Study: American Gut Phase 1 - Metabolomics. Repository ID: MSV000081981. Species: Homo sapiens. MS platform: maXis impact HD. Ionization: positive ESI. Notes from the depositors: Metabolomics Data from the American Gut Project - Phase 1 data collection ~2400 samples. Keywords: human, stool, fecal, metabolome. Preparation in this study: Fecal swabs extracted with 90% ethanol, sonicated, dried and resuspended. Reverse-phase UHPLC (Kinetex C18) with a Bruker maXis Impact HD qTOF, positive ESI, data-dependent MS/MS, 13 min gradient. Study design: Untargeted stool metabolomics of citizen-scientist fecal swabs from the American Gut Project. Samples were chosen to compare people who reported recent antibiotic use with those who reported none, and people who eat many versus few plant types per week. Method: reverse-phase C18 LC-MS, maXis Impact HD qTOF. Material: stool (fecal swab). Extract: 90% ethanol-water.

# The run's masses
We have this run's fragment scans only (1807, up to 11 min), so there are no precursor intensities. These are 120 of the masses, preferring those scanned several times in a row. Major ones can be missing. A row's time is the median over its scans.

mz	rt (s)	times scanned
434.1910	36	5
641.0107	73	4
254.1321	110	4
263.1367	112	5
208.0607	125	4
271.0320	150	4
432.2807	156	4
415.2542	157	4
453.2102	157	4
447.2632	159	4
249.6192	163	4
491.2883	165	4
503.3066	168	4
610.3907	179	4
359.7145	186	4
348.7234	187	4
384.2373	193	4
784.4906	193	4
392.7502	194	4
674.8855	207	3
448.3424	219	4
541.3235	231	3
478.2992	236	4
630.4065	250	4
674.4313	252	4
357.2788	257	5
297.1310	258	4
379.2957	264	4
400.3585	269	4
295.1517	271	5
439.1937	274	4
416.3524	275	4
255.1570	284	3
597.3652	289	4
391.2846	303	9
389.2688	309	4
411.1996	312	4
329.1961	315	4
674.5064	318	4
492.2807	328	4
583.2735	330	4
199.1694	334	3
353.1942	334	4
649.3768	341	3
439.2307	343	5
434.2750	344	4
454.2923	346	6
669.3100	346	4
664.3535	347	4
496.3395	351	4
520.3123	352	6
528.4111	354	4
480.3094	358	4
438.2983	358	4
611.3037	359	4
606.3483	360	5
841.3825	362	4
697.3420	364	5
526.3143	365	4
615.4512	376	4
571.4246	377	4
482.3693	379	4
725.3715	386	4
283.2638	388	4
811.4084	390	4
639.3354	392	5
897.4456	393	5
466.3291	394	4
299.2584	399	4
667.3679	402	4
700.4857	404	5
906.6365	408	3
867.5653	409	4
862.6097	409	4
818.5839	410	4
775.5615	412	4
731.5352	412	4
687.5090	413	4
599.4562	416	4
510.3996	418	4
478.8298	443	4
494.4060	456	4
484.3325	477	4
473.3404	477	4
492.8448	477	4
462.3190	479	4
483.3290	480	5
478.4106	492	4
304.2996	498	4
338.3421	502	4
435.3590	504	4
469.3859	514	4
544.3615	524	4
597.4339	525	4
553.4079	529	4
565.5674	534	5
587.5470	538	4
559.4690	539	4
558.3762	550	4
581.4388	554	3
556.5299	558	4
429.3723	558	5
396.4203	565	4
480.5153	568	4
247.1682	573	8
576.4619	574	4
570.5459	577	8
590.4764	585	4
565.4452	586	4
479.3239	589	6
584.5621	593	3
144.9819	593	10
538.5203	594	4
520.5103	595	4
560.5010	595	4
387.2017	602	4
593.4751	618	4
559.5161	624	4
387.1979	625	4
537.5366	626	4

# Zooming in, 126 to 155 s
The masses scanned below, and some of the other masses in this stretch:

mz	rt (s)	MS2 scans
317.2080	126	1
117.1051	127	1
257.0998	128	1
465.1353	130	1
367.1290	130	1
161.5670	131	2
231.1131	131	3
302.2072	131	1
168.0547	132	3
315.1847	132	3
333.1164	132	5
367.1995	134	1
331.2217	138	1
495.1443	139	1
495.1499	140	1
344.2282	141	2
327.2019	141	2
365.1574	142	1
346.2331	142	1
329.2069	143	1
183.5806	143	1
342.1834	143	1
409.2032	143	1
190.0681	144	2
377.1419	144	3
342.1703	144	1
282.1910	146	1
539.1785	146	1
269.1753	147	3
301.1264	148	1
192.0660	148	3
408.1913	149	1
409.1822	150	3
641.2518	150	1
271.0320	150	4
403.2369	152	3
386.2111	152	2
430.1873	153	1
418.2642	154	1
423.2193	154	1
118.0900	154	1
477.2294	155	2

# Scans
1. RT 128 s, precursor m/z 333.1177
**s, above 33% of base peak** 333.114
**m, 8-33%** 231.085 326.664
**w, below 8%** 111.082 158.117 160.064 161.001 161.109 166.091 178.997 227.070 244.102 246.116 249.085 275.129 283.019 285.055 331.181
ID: Ion formula probably C12H22NaO9+. A better scan would help confirm this.

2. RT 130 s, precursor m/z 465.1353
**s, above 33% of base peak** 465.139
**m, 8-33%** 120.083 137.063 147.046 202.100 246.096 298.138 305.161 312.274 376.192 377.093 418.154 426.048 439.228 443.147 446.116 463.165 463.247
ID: Ion formula probably C20H26NaO11+. A better scan would help confirm this.

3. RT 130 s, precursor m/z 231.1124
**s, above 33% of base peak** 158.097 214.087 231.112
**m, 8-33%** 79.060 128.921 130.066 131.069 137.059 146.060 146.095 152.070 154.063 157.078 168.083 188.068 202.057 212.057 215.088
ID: Likely formula C13H14N2O2 ([M+H]+, ion C13H15N2O2+).

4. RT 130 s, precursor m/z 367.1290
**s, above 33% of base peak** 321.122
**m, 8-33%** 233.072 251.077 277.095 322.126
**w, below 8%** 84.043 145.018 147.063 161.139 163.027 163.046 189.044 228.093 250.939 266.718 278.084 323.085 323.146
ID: Ion formula probably C20H19N2O5+. (p = 0.60).
Annotated peaks: 321.122: C19H17N2O3+ (loss of CH2O2); 277.095: C17H13N2O2+ (loss of C3H6O3); 251.077: C12H13NO5+•; 233.072: C15H9N2O+

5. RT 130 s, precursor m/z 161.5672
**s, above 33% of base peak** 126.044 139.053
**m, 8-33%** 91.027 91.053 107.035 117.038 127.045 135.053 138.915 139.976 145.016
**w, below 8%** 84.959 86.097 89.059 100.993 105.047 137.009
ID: Unassigned.

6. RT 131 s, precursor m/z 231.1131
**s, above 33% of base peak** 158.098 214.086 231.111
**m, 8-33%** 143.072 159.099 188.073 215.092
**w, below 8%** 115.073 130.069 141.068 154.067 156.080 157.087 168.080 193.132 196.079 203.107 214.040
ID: Composition C13H15N2O2+; not identified further. A better scan would help confirm this.

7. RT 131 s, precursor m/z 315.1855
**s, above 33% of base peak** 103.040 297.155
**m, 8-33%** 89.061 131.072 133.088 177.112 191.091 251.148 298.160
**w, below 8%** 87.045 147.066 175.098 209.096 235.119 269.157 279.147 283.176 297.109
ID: Likely magnesium adduct ion: MgC15H31O3S+. (p = 0.50)

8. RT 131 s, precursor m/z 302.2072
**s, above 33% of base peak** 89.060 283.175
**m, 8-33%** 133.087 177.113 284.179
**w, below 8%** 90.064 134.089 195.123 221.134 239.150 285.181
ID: Likely magnesium adduct ion: MgC16H31O2Na+. (p = 0.53)

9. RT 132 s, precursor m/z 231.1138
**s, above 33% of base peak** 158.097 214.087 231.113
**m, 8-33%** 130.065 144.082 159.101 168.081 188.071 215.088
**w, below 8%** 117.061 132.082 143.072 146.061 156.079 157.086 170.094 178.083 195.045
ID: Likely Tetrahydroharman-3-carboxylic acid, CC1NC(C(=O)O)Cc2c1[nH]c1ccccc21 (C13H14N2O2, [M+H]+). (p = 0.81). Class: Harmala alkaloids.
Chance of each structure for C13H14N2O2 [M+H]+: Tetrahydroharman-3-carboxylic acid, CC1NC(C(=O)O)Cc2c1[nH]c1ccccc21: 0.81; none of these: 0.19
Annotated peaks: 231.113: precursor; 214.087: C13H12NO2+ (loss of NH3); 188.071: C11H10NO2+ (loss of C2H5N); 168.081: C12H10N+ (loss of CH5NO2); 158.097: C11H12N+ (loss of C2H3NO2); 146.061: C9H8NO+ (loss of C4H7NO); 130.065: C9H8N+ indolylmethyl (quinolinium)

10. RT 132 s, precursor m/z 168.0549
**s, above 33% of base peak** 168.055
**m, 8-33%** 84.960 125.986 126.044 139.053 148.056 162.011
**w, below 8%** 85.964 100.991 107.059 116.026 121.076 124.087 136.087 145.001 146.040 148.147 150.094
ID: Mass differences fit C2H2O to 126.044.

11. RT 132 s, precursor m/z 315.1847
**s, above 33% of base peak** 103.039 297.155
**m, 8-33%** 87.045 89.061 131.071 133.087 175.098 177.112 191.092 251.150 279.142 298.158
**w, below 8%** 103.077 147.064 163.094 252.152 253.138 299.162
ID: Likely magnesium adduct ion: MgC15H31O3S+. (p = 0.50)

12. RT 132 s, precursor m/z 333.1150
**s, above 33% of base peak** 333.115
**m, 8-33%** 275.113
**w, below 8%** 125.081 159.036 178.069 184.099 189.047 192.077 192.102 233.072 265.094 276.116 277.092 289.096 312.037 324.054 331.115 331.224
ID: Not annotated.

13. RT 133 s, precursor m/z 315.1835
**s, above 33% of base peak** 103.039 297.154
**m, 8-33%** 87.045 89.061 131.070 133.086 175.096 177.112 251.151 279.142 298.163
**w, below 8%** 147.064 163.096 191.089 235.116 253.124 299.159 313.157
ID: Likely magnesium adduct ion: MgC15H31O3S+. (p = 0.50)

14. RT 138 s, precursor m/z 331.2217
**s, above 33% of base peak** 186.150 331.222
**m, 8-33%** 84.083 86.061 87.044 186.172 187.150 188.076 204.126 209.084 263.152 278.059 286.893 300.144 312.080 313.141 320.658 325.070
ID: Fragments with one fitting formula: 87.044 C4H7O2+, 86.061 C4H8NO+. Tentative formulas, best first: C16H31N2O5+ 0.33.

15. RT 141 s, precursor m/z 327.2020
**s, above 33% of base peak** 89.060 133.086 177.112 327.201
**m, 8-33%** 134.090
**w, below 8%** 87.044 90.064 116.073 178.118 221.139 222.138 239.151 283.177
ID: [M+H]+ of C14H30O8: heptaethylene glycol, OCCOCCOCCOCCOCCOCCOCCO. A better scan would help confirm this. (p = 0.92).
Chance of each structure for C14H30O8 [M+H]+: heptaethylene glycol, OCCOCCOCCOCCOCCOCCOCCO: 0.92; none of these: 0.08
Annotated peaks: 327.201: precursor; 177.112: C8H17O4+ (piece *CCOCCOCCOCCO); 89.060: C4H9O2+ (piece *CCOCCO)

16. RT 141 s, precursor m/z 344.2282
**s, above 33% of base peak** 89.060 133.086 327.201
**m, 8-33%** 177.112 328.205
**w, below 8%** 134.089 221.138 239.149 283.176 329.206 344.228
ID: Comes out with scan 15, and the two masses fit one molecule, C14H30O8, as [M+H]+ there and [M+NH4]+ here. [M+NH4]+ of C14H30O8: heptaethylene glycol, OCCOCCOCCOCCOCCOCCOCCO. (p = 0.97).
Chance of each structure for C14H30O8 [M+NH4]+: heptaethylene glycol, OCCOCCOCCOCCOCCOCCOCCO: 0.97; none of these: 0.03
Annotated peaks: 344.228: precursor; 327.201: C14H31O8+ (loss of NH3); 177.112: C8H17O4+ (piece *CCOCCOCCOCCO); 89.060: C4H9O2+ (piece *CCOCCO)

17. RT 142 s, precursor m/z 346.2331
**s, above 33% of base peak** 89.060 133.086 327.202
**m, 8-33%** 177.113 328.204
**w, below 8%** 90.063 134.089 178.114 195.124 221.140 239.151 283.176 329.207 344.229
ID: Fragments with one fitting formula: 89.060 C4H9O2+. Often a marker: 89.060 (polyethylene glycol unit); isomers are possible.

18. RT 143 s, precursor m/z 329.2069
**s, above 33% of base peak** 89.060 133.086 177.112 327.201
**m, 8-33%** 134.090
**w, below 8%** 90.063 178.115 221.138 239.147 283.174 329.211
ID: Fragments with one fitting formula: 89.060 C4H9O2+. Often a marker: 89.060 (polyethylene glycol unit); isomers are possible.

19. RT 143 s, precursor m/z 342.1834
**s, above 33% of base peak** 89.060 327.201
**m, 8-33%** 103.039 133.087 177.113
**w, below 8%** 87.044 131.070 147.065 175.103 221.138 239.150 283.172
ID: Likely magnesium adduct ion: MgC18H28N3S+. (p = 0.64)

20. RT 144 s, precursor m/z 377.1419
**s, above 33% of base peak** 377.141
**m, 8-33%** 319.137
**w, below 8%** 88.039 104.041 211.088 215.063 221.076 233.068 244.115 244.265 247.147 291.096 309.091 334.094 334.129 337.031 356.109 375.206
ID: Ion formula probably C14H26NaO10+. A better scan would help confirm this.

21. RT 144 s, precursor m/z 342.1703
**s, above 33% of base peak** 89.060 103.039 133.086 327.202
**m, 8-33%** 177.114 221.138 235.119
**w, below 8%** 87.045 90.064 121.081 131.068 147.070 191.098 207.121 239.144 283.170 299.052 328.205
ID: Fragments with one fitting formula: 103.039 C4H7O3+, 89.060 C4H9O2+. Often a marker: 89.060 (polyethylene glycol unit); isomers are possible.

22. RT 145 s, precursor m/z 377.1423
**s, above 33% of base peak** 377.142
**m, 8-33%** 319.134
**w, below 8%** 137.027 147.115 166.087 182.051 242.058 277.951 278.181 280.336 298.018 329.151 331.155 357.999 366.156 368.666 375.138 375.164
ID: Fragments with one fitting formula: 166.087 C9H12NO2+.

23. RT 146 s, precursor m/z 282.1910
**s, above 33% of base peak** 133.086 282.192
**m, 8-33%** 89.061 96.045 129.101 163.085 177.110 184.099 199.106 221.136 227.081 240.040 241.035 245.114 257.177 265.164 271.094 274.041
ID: Ion formula probably C12H28NO6+.

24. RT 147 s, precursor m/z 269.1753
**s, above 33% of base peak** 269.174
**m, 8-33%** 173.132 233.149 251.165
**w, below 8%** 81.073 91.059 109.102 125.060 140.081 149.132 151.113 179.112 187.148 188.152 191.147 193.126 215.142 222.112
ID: Composition C15H25O4+; not identified further.

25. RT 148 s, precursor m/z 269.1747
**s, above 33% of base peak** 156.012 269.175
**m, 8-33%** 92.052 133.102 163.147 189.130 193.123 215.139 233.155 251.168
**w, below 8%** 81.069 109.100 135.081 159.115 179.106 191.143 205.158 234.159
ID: Composition C15H25O4+; not identified further.

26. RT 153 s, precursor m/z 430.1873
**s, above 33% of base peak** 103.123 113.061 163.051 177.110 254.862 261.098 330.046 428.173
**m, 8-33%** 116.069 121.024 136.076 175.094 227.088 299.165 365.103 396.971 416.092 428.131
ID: Fragments with one fitting formula: 136.076 C8H10NO+, 103.123 C5H15N2+. Often a marker: 136.076 (tyrosine immonium); isomers are possible.

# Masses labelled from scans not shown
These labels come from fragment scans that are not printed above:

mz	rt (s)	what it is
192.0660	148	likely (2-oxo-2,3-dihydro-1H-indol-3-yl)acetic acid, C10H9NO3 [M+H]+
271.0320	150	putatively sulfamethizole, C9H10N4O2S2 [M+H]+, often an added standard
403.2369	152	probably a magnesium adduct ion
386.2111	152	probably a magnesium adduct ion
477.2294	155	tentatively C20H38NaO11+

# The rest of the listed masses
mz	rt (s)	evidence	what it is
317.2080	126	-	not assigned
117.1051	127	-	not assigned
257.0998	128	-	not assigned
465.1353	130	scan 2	tentatively C20H26NaO11+
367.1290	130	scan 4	tentatively C20H19N2O5+
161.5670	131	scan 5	not assigned
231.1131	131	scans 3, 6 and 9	likely Tetrahydroharman-3-carboxylic acid, C13H14N2O2 [M+H]+
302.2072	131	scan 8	probably a magnesium adduct ion
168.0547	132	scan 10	not assigned
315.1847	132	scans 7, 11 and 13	probably a magnesium adduct ion
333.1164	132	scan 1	tentatively C12H22NaO9+
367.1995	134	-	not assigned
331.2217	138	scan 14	not assigned
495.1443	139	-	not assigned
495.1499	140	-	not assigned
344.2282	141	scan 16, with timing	probably [M+NH4]+ of the molecule that gives 327.2019 (likely heptaethylene glycol), usually a lab contaminant
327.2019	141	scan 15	likely heptaethylene glycol, C14H30O8 [M+H]+, usually a lab contaminant
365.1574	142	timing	probably [M+K]+ of the molecule that gives 327.2019 (likely heptaethylene glycol), usually a lab contaminant
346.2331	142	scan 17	not assigned
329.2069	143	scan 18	not assigned
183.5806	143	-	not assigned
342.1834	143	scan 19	probably a magnesium adduct ion
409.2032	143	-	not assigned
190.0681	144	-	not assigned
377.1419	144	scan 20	tentatively C14H26NaO10+
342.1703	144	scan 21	not assigned
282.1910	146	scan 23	tentatively C12H28NO6+
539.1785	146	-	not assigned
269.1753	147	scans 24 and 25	probably C15H25O4+
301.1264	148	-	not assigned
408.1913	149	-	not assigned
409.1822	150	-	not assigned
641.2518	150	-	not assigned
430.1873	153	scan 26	not assigned
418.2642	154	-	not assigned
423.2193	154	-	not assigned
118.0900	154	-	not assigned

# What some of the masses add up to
- At 141 s, 3 masses probably come from one molecule, likely heptaethylene glycol (C14H30O8), usually a lab contaminant: 327.2019 [M+H]+, 344.2282 [M+NH4]+ and 365.1574 [M+K]+.